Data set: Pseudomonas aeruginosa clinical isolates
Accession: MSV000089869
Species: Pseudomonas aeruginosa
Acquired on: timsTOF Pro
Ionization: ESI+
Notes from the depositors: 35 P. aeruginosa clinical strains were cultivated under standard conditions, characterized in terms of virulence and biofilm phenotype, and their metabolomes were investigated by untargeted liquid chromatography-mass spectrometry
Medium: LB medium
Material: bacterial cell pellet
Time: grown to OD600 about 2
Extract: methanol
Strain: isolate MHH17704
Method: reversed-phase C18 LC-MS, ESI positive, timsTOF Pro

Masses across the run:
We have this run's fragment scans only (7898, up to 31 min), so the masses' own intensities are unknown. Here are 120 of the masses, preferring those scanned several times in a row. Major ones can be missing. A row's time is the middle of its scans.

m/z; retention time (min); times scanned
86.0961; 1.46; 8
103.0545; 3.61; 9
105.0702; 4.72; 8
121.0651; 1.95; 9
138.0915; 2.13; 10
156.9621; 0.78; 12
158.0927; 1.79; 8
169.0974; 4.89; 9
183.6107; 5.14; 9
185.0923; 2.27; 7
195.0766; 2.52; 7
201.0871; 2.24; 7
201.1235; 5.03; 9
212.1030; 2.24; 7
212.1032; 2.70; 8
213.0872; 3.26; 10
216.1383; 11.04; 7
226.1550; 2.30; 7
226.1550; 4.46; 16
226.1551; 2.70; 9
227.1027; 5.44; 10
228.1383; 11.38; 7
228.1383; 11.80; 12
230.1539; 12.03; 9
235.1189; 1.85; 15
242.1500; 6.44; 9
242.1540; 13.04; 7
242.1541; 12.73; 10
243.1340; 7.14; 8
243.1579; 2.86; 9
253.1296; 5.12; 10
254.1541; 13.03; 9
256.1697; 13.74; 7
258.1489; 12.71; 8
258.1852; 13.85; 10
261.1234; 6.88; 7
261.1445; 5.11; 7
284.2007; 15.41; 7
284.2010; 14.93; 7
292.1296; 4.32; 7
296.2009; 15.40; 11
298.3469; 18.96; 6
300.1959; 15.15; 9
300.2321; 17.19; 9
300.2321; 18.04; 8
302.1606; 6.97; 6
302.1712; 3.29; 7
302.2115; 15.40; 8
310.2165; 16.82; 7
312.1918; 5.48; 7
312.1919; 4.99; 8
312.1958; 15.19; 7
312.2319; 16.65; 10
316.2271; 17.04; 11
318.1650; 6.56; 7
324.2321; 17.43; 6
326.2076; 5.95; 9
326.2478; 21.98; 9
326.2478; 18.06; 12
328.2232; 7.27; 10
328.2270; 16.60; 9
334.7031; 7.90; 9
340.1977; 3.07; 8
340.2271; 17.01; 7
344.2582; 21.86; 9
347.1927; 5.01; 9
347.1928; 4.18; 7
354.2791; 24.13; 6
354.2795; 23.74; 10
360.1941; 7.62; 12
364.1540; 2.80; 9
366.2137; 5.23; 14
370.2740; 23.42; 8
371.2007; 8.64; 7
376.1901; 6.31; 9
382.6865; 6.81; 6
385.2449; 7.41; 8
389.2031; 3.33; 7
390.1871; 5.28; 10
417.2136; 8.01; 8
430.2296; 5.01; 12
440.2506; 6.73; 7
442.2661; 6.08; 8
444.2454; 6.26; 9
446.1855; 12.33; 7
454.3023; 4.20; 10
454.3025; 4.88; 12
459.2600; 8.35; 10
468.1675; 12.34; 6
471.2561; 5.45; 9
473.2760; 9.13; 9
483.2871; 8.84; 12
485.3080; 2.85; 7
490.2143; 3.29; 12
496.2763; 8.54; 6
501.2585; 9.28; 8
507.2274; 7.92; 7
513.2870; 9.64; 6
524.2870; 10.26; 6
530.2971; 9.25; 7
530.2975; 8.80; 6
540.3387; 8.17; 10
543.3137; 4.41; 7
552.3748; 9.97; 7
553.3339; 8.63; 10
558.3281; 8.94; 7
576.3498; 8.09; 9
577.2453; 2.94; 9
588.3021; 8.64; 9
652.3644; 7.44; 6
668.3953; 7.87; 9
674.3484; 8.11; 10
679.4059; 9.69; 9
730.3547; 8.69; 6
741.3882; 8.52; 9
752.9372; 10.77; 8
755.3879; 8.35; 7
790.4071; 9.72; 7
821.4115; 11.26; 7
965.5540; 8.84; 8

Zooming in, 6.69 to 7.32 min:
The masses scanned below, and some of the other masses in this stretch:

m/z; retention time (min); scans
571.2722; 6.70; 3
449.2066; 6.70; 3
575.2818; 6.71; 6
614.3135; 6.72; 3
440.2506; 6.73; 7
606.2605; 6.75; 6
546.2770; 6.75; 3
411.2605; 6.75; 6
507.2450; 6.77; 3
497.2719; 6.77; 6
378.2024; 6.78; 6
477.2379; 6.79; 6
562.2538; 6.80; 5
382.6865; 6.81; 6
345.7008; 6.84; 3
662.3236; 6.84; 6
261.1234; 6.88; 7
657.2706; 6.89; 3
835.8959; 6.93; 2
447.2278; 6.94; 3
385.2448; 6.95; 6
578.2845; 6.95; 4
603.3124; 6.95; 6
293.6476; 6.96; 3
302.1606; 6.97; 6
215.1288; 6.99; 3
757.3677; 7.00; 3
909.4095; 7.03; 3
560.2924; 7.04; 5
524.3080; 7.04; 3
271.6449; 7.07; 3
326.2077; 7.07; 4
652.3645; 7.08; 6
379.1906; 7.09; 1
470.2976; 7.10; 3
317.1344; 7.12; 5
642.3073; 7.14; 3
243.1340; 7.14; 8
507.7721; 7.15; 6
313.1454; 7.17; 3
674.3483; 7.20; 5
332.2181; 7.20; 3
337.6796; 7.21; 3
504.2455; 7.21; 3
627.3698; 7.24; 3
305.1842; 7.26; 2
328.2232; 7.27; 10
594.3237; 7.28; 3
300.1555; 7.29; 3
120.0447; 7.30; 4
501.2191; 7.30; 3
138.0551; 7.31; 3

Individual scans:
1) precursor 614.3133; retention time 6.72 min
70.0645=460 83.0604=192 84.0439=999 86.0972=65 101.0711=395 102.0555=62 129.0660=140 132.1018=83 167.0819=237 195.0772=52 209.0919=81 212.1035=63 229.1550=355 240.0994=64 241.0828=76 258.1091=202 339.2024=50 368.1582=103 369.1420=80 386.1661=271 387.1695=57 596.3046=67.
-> Assigned product ions: 101.0711 C4H9N2O+, 84.0439 C4H6NO+, 70.0645 C4H8N+. Likely formula C26H43N7O10 ([M+H]+, ion C26H44N7O10+). Likely class: Polypeptides.

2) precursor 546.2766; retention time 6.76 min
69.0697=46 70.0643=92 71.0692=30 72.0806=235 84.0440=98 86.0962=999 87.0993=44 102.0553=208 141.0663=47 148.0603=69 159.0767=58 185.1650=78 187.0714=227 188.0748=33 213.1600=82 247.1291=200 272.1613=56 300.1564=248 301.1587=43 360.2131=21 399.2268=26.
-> Peaks explained: 300.1564 C13H22N3O5+, 187.0714 C7H11N2O4+, 86.0962 C5H12N+, 72.0806 C4H10N+. Likely formula C23H39N5O10 ([M+H]+, ion C23H40N5O10+). Likely class: Carboxylic acids and derivatives.
Chance of each structure for C23H39N5O10 [M+H]+:
CCC(C)C(NC(=O)C(CCC(=O)O)NC(=O)CN)C(=O)NC(C(=O)NC(CCC(=O)O)C(=O)O)C(C)C (in silico) (13%)
other (87%)

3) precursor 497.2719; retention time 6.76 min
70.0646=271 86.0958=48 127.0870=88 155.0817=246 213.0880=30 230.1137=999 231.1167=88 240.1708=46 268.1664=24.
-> Peaks explained: 230.1137 C9H16N3O4+, 70.0646 C4H8N+. [M+H]+ of C22H36N6O7; a weak lead is CCC(C)C(NC(=O)C1CCCN1C(=O)CN)C(=O)N1CCCC1C(=O)NC(CC(N)=O)C(=O)O or something close to it. Likely class: Polypeptides.
Chance of each structure for C22H36N6O7 [M+H]+:
CCC(C)C(NC(=O)C1CCCN1C(=O)CN)C(=O)N1CCCC1C(=O)NC(CC(N)=O)C(=O)O (20%)
CC(C)CC(NC(=O)C1CCCN1C(=O)CN)C(=O)N1CCCC1C(=O)NC(CC(N)=O)C(=O)O (in silico) (6%)
other (74%)

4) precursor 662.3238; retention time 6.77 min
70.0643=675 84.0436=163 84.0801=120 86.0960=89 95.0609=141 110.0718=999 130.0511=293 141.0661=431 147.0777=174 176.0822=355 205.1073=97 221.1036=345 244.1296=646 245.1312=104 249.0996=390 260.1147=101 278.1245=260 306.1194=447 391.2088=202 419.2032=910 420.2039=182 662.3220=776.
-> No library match. No formula scored well. Small ions: 141.0661 C6H9N2O2+, 110.0718 C5H8N3+, 95.0609 C5H7N2+, 86.0960 C5H12N+.

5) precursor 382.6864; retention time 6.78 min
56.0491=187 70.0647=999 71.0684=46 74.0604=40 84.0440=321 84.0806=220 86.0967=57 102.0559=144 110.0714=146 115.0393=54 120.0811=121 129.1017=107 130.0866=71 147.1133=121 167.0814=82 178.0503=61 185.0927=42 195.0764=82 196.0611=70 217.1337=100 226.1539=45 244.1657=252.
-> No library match. No formula scored well. Small ions: 110.0714 C5H8N3+, 84.0806 C5H10N+, 84.0440 C4H6NO+, 70.0647 C4H8N+, 56.0491 C3H6N+.

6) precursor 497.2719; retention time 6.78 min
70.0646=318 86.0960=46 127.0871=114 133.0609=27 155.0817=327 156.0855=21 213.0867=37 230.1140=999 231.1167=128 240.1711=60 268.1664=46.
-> Fragment formulas: 230.1140 C9H16N3O4+, 155.0817 C7H11N2O2+, 127.0871 C6H11N2O+, 70.0646 C4H8N+. [M+H]+ of C22H36N6O7; a weak lead is CCC(C)C(NC(=O)C1CCCN1C(=O)CN)C(=O)N1CCCC1C(=O)NC(CC(N)=O)C(=O)O or something close to it.
Chance of each structure for C22H36N6O7 [M+H]+:
CCC(C)C(NC(=O)C1CCCN1C(=O)CN)C(=O)N1CCCC1C(=O)NC(CC(N)=O)C(=O)O (20%)
CC(C)CC(NC(=O)C1CCCN1C(=O)CN)C(=O)N1CCCC1C(=O)NC(CC(N)=O)C(=O)O (in silico) (6%)
other (74%)

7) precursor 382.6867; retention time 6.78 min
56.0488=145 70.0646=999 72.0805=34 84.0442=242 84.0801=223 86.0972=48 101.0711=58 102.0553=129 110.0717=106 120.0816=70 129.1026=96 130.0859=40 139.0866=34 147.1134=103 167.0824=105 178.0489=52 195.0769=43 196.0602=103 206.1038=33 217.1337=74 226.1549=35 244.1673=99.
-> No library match. No formula scored well. Small ions: 167.0824 C8H11N2O2+, 110.0717 C5H8N3+, 102.0553 C4H8NO2+, 84.0442 C4H6NO+, 70.0646 C4H8N+.

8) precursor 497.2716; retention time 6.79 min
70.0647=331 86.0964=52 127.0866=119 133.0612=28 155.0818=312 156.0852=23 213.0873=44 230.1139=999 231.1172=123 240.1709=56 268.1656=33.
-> Assigned product ions: 240.1709 C12H22N3O2+, 230.1139 C9H16N3O4+, 155.0818 C7H11N2O2+, 127.0866 C6H11N2O+, 86.0964 C5H12N+, 70.0647 C4H8N+. [M+H]+ of C22H36N6O7; a weak lead is CCC(C)C(NC(=O)C1CCCN1C(=O)CN)C(=O)N1CCCC1C(=O)NC(CC(N)=O)C(=O)O or something close to it. Likely class: Polypeptides.
Chance of each structure for C22H36N6O7 [M+H]+:
CCC(C)C(NC(=O)C1CCCN1C(=O)CN)C(=O)N1CCCC1C(=O)NC(CC(N)=O)C(=O)O (20%)
CC(C)CC(NC(=O)C1CCCN1C(=O)CN)C(=O)N1CCCC1C(=O)NC(CC(N)=O)C(=O)O (in silico) (6%)
other (74%)

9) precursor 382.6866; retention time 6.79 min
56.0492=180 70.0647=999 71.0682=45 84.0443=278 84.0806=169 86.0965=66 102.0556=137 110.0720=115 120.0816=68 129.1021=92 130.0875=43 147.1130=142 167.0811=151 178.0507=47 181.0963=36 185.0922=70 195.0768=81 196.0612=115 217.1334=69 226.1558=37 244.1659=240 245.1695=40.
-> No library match. No formula scored well. Small ions: 147.1130 C6H15N2O2+, 84.0806 C5H10N+, 84.0443 C4H6NO+, 70.0647 C4H8N+, 56.0492 C3H6N+.

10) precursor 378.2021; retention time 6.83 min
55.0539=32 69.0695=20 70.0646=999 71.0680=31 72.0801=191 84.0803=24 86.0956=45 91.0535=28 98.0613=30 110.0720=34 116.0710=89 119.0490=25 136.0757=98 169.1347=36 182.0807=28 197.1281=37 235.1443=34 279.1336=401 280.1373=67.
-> Likely formula C19H27N3O5 ([M+H]+, ion C19H28N3O5+). Likely class: Carboxylic acids and derivatives. This scan alone may not settle the call.
Chance of each structure for C19H27N3O5 [M+H]+:
Val-Tyr-Pro, CC(C)C(N)C(=O)NC(Cc1ccc(O)cc1)C(=O)N1CCCC1C(=O)O (25%)
Tyr-Val-Pro, CC(C)C(NC(=O)C(N)Cc1ccc(O)cc1)C(=O)N1CCCC1C(=O)O (18%)
other (57%)

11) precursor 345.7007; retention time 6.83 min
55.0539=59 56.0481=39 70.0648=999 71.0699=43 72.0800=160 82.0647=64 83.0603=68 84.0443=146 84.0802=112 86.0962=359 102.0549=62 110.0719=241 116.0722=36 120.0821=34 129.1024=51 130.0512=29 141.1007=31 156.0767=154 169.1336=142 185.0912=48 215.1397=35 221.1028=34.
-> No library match. No formula scored well. Small ions: 86.0962 C5H12N+, 84.0443 C4H6NO+, 83.0603 C4H7N2+, 82.0647 C5H8N+, 70.0648 C4H8N+.

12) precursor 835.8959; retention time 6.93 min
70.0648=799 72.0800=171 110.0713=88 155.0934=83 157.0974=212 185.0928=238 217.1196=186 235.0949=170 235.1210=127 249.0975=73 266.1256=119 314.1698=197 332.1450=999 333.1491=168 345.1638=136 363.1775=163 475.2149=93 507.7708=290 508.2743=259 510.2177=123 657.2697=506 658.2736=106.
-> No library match. No formula scored well. Small ions: 157.0974 C7H13N2O2+, 155.0934 C6H11N4O+, 110.0713 C5H8N3+, 70.0648 C4H8N+.

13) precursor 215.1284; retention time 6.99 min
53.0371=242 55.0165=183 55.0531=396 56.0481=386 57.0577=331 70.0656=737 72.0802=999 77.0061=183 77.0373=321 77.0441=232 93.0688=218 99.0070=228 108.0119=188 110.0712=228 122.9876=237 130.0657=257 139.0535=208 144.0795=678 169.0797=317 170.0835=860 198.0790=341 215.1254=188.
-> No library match. No formula scored well. Small ions: 130.0657 C9H8N+, 110.0712 C5H8N3+, 70.0656 C4H8N+.

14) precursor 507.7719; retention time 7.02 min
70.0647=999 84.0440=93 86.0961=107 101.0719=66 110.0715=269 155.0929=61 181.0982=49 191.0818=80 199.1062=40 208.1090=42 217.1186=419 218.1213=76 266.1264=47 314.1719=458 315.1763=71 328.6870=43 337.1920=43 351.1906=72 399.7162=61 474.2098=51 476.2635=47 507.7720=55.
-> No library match. No formula scored well. Small ions: 155.0929 C6H11N4O+, 110.0715 C5H8N3+, 86.0961 C5H12N+, 84.0440 C4H6NO+, 70.0647 C4H8N+.

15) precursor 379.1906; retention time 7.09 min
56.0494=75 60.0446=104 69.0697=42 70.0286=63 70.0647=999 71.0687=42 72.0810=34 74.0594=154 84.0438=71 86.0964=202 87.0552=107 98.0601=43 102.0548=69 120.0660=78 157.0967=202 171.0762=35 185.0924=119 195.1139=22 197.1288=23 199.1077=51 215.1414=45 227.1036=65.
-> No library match. No formula scored well. Small ions: 120.0660 C4H10NO3+, 87.0552 C3H7N2O+, 86.0964 C5H12N+, 70.0647 C4H8N+, 60.0446 C2H6NO+.

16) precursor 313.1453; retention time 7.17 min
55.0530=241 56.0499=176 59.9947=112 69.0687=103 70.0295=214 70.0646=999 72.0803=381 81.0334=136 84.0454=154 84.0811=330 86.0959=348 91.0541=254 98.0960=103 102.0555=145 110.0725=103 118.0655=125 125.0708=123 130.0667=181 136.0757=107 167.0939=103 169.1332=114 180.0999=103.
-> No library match. No formula scored well. Small ions: 102.0555 C4H8NO2+, 91.0541 C7H7+, 84.0811 C5H10N+, 81.0334 C5H5O+, 56.0499 C3H6N+.

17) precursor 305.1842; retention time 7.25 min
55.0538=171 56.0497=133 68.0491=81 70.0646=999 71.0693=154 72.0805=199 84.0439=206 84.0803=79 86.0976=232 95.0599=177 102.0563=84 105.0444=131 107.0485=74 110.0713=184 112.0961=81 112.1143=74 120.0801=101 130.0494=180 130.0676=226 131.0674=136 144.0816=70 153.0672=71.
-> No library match. No formula scored well. Small ions: 110.0713 C5H8N3+, 84.0439 C4H6NO+, 72.0805 C4H10N+, 56.0497 C3H6N+, 55.0538 C4H7+.

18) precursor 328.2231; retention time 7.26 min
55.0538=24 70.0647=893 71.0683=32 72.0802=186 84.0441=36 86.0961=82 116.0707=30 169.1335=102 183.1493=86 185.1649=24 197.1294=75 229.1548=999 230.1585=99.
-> [M+H]+ of C16H29N3O4; a weak lead is Diprotin B, CC(C)CC(NC(=O)C1CCCN1C(=O)C(N)C(C)C)C(=O)O or something close to it. Likely class: Carboxylic acids and derivatives.
Chance of each structure for C16H29N3O4 [M+H]+:
Diprotin B, CC(C)CC(NC(=O)C1CCCN1C(=O)C(N)C(C)C)C(=O)O (30%)
CCC(C)C(NC(=O)C1CCCN1C(=O)C(N)C(C)C)C(=O)O (11%)
other (59%)

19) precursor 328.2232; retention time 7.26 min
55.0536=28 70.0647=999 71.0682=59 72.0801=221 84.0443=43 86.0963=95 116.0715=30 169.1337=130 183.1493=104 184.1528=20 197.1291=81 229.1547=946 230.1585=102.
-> Peaks explained: 229.1547 C11H21N2O3+, 183.1493 C10H19N2O+, 169.1337 C9H17N2O+, 86.0963 C5H12N+, 72.0801 C4H10N+, 70.0647 C4H8N+. [M+H]+ of C16H29N3O4; a weak lead is Diprotin B, CC(C)CC(NC(=O)C1CCCN1C(=O)C(N)C(C)C)C(=O)O or something close to it. Likely class: Carboxylic acids and derivatives.
Chance of each structure for C16H29N3O4 [M+H]+:
Diprotin B, CC(C)CC(NC(=O)C1CCCN1C(=O)C(N)C(C)C)C(=O)O (30%)
CCC(C)C(NC(=O)C1CCCN1C(=O)C(N)C(C)C)C(=O)O (11%)
other (59%)

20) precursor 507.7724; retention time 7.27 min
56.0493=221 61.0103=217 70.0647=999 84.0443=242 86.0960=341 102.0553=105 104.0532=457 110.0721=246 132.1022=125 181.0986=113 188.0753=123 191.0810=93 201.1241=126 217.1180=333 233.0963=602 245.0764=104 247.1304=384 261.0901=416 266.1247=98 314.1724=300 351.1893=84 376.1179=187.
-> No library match. No formula scored well. Small ions: 132.1022 C6H14NO2+, 86.0960 C5H12N+, 84.0443 C4H6NO+, 70.0647 C4H8N+, 56.0493 C3H6N+.

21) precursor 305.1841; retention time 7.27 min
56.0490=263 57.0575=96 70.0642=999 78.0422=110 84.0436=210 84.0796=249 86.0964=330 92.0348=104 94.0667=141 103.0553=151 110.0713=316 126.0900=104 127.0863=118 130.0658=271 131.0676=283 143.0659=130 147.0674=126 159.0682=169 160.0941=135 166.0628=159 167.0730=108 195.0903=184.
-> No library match. No formula scored well. Small ions: 110.0713 C5H8N3+, 86.0964 C5H12N+, 56.0490 C3H6N+.

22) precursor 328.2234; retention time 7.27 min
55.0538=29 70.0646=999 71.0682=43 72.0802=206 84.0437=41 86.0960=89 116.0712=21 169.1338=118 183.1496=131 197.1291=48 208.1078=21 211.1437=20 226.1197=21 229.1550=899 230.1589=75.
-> Fragment formulas: 229.1550 C11H21N2O3+, 72.0802 C4H10N+, 70.0646 C4H8N+. [M+H]+ of C16H29N3O4; a weak lead is Diprotin B, CC(C)CC(NC(=O)C1CCCN1C(=O)C(N)C(C)C)C(=O)O or something close to it.
Chance of each structure for C16H29N3O4 [M+H]+:
Diprotin B, CC(C)CC(NC(=O)C1CCCN1C(=O)C(N)C(C)C)C(=O)O (30%)
CCC(C)C(NC(=O)C1CCCN1C(=O)C(N)C(C)C)C(=O)O (11%)
other (59%)

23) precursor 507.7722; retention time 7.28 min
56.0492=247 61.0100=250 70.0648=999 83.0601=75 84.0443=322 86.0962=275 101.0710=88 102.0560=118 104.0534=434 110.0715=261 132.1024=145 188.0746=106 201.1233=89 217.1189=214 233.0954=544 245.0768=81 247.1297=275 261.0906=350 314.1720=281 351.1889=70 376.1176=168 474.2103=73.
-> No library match. No formula scored well. Small ions: 110.0715 C5H8N3+, 86.0962 C5H12N+, 84.0443 C4H6NO+, 70.0648 C4H8N+, 56.0492 C3H6N+.

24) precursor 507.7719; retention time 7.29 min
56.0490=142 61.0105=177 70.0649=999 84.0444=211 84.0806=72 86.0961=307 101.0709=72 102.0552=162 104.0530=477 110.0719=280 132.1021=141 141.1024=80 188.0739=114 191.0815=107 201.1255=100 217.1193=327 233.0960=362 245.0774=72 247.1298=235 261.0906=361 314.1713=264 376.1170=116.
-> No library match. No formula scored well. Small ions: 110.0719 C5H8N3+, 102.0552 C4H8NO2+, 86.0961 C5H12N+, 84.0444 C4H6NO+, 70.0649 C4H8N+.

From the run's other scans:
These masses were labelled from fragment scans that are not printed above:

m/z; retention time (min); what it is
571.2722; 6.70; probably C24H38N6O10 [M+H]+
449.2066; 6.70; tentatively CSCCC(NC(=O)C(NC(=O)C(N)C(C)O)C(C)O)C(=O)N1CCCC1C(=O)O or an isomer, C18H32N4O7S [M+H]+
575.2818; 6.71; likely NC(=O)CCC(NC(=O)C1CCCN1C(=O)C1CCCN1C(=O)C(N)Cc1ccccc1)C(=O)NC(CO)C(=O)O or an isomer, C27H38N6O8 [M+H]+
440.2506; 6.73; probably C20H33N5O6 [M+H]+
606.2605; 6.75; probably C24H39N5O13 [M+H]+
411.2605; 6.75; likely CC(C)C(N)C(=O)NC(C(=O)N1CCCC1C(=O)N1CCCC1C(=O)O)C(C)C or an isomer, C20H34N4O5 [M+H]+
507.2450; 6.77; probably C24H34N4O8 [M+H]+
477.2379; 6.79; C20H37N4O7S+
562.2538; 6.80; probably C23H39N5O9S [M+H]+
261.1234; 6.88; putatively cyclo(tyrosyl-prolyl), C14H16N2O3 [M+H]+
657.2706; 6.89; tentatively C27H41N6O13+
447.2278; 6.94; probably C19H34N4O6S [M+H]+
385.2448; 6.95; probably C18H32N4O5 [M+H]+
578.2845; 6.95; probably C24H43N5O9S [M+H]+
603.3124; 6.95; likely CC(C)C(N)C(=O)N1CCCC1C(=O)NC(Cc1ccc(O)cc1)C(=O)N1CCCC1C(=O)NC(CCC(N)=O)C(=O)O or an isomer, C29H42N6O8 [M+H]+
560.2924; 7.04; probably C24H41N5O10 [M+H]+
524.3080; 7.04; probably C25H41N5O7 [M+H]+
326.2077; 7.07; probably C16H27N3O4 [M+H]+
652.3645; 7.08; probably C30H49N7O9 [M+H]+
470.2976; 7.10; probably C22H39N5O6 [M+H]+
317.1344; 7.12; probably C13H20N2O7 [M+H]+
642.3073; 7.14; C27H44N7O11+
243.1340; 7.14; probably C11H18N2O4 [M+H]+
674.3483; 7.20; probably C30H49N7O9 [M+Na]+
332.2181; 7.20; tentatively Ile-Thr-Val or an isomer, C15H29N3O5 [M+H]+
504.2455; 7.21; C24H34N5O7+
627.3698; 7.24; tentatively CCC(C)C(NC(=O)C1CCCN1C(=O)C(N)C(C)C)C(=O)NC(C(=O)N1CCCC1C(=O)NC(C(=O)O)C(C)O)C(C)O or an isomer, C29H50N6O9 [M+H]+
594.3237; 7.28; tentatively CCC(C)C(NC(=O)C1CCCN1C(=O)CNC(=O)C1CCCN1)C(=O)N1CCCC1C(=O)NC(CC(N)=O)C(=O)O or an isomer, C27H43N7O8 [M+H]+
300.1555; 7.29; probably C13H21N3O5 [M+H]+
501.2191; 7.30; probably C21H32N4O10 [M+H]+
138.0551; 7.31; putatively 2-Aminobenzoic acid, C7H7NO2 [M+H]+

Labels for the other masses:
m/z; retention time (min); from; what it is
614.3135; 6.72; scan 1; probably C26H43N7O10 [M+H]+
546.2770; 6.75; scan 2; probably C23H39N5O10 [M+H]+
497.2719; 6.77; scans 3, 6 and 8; tentatively CCC(C)C(NC(=O)C1CCCN1C(=O)CN)C(=O)N1CCCC1C(=O)NC(CC(N)=O)C(=O)O or an isomer, C22H36N6O7 [M+H]+
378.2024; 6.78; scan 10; probably C19H27N3O5 [M+H]+
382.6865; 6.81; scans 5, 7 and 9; unlabelled
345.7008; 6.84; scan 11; unlabelled
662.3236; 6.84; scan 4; unlabelled
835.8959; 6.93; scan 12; unlabelled
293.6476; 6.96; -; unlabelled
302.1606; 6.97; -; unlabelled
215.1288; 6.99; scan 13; unlabelled
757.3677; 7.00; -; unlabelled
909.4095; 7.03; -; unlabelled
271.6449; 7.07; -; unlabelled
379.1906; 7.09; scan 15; unlabelled
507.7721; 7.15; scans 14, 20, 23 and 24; unlabelled
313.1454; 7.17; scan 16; unlabelled
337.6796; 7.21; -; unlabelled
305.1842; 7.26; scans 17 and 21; unlabelled
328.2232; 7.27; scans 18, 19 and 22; tentatively Diprotin B or an isomer, C16H29N3O4 [M+H]+
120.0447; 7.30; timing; probably [M+H-H2O]+ of the molecule that gives 138.0551 (putatively 2-Aminobenzoic acid)

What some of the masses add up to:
- At 7.31 min, 2 masses probably come from one molecule, putatively 2-Aminobenzoic acid (C7H7NO2): 138.0551 [M+H]+ and 120.0447 [M+H-H2O]+.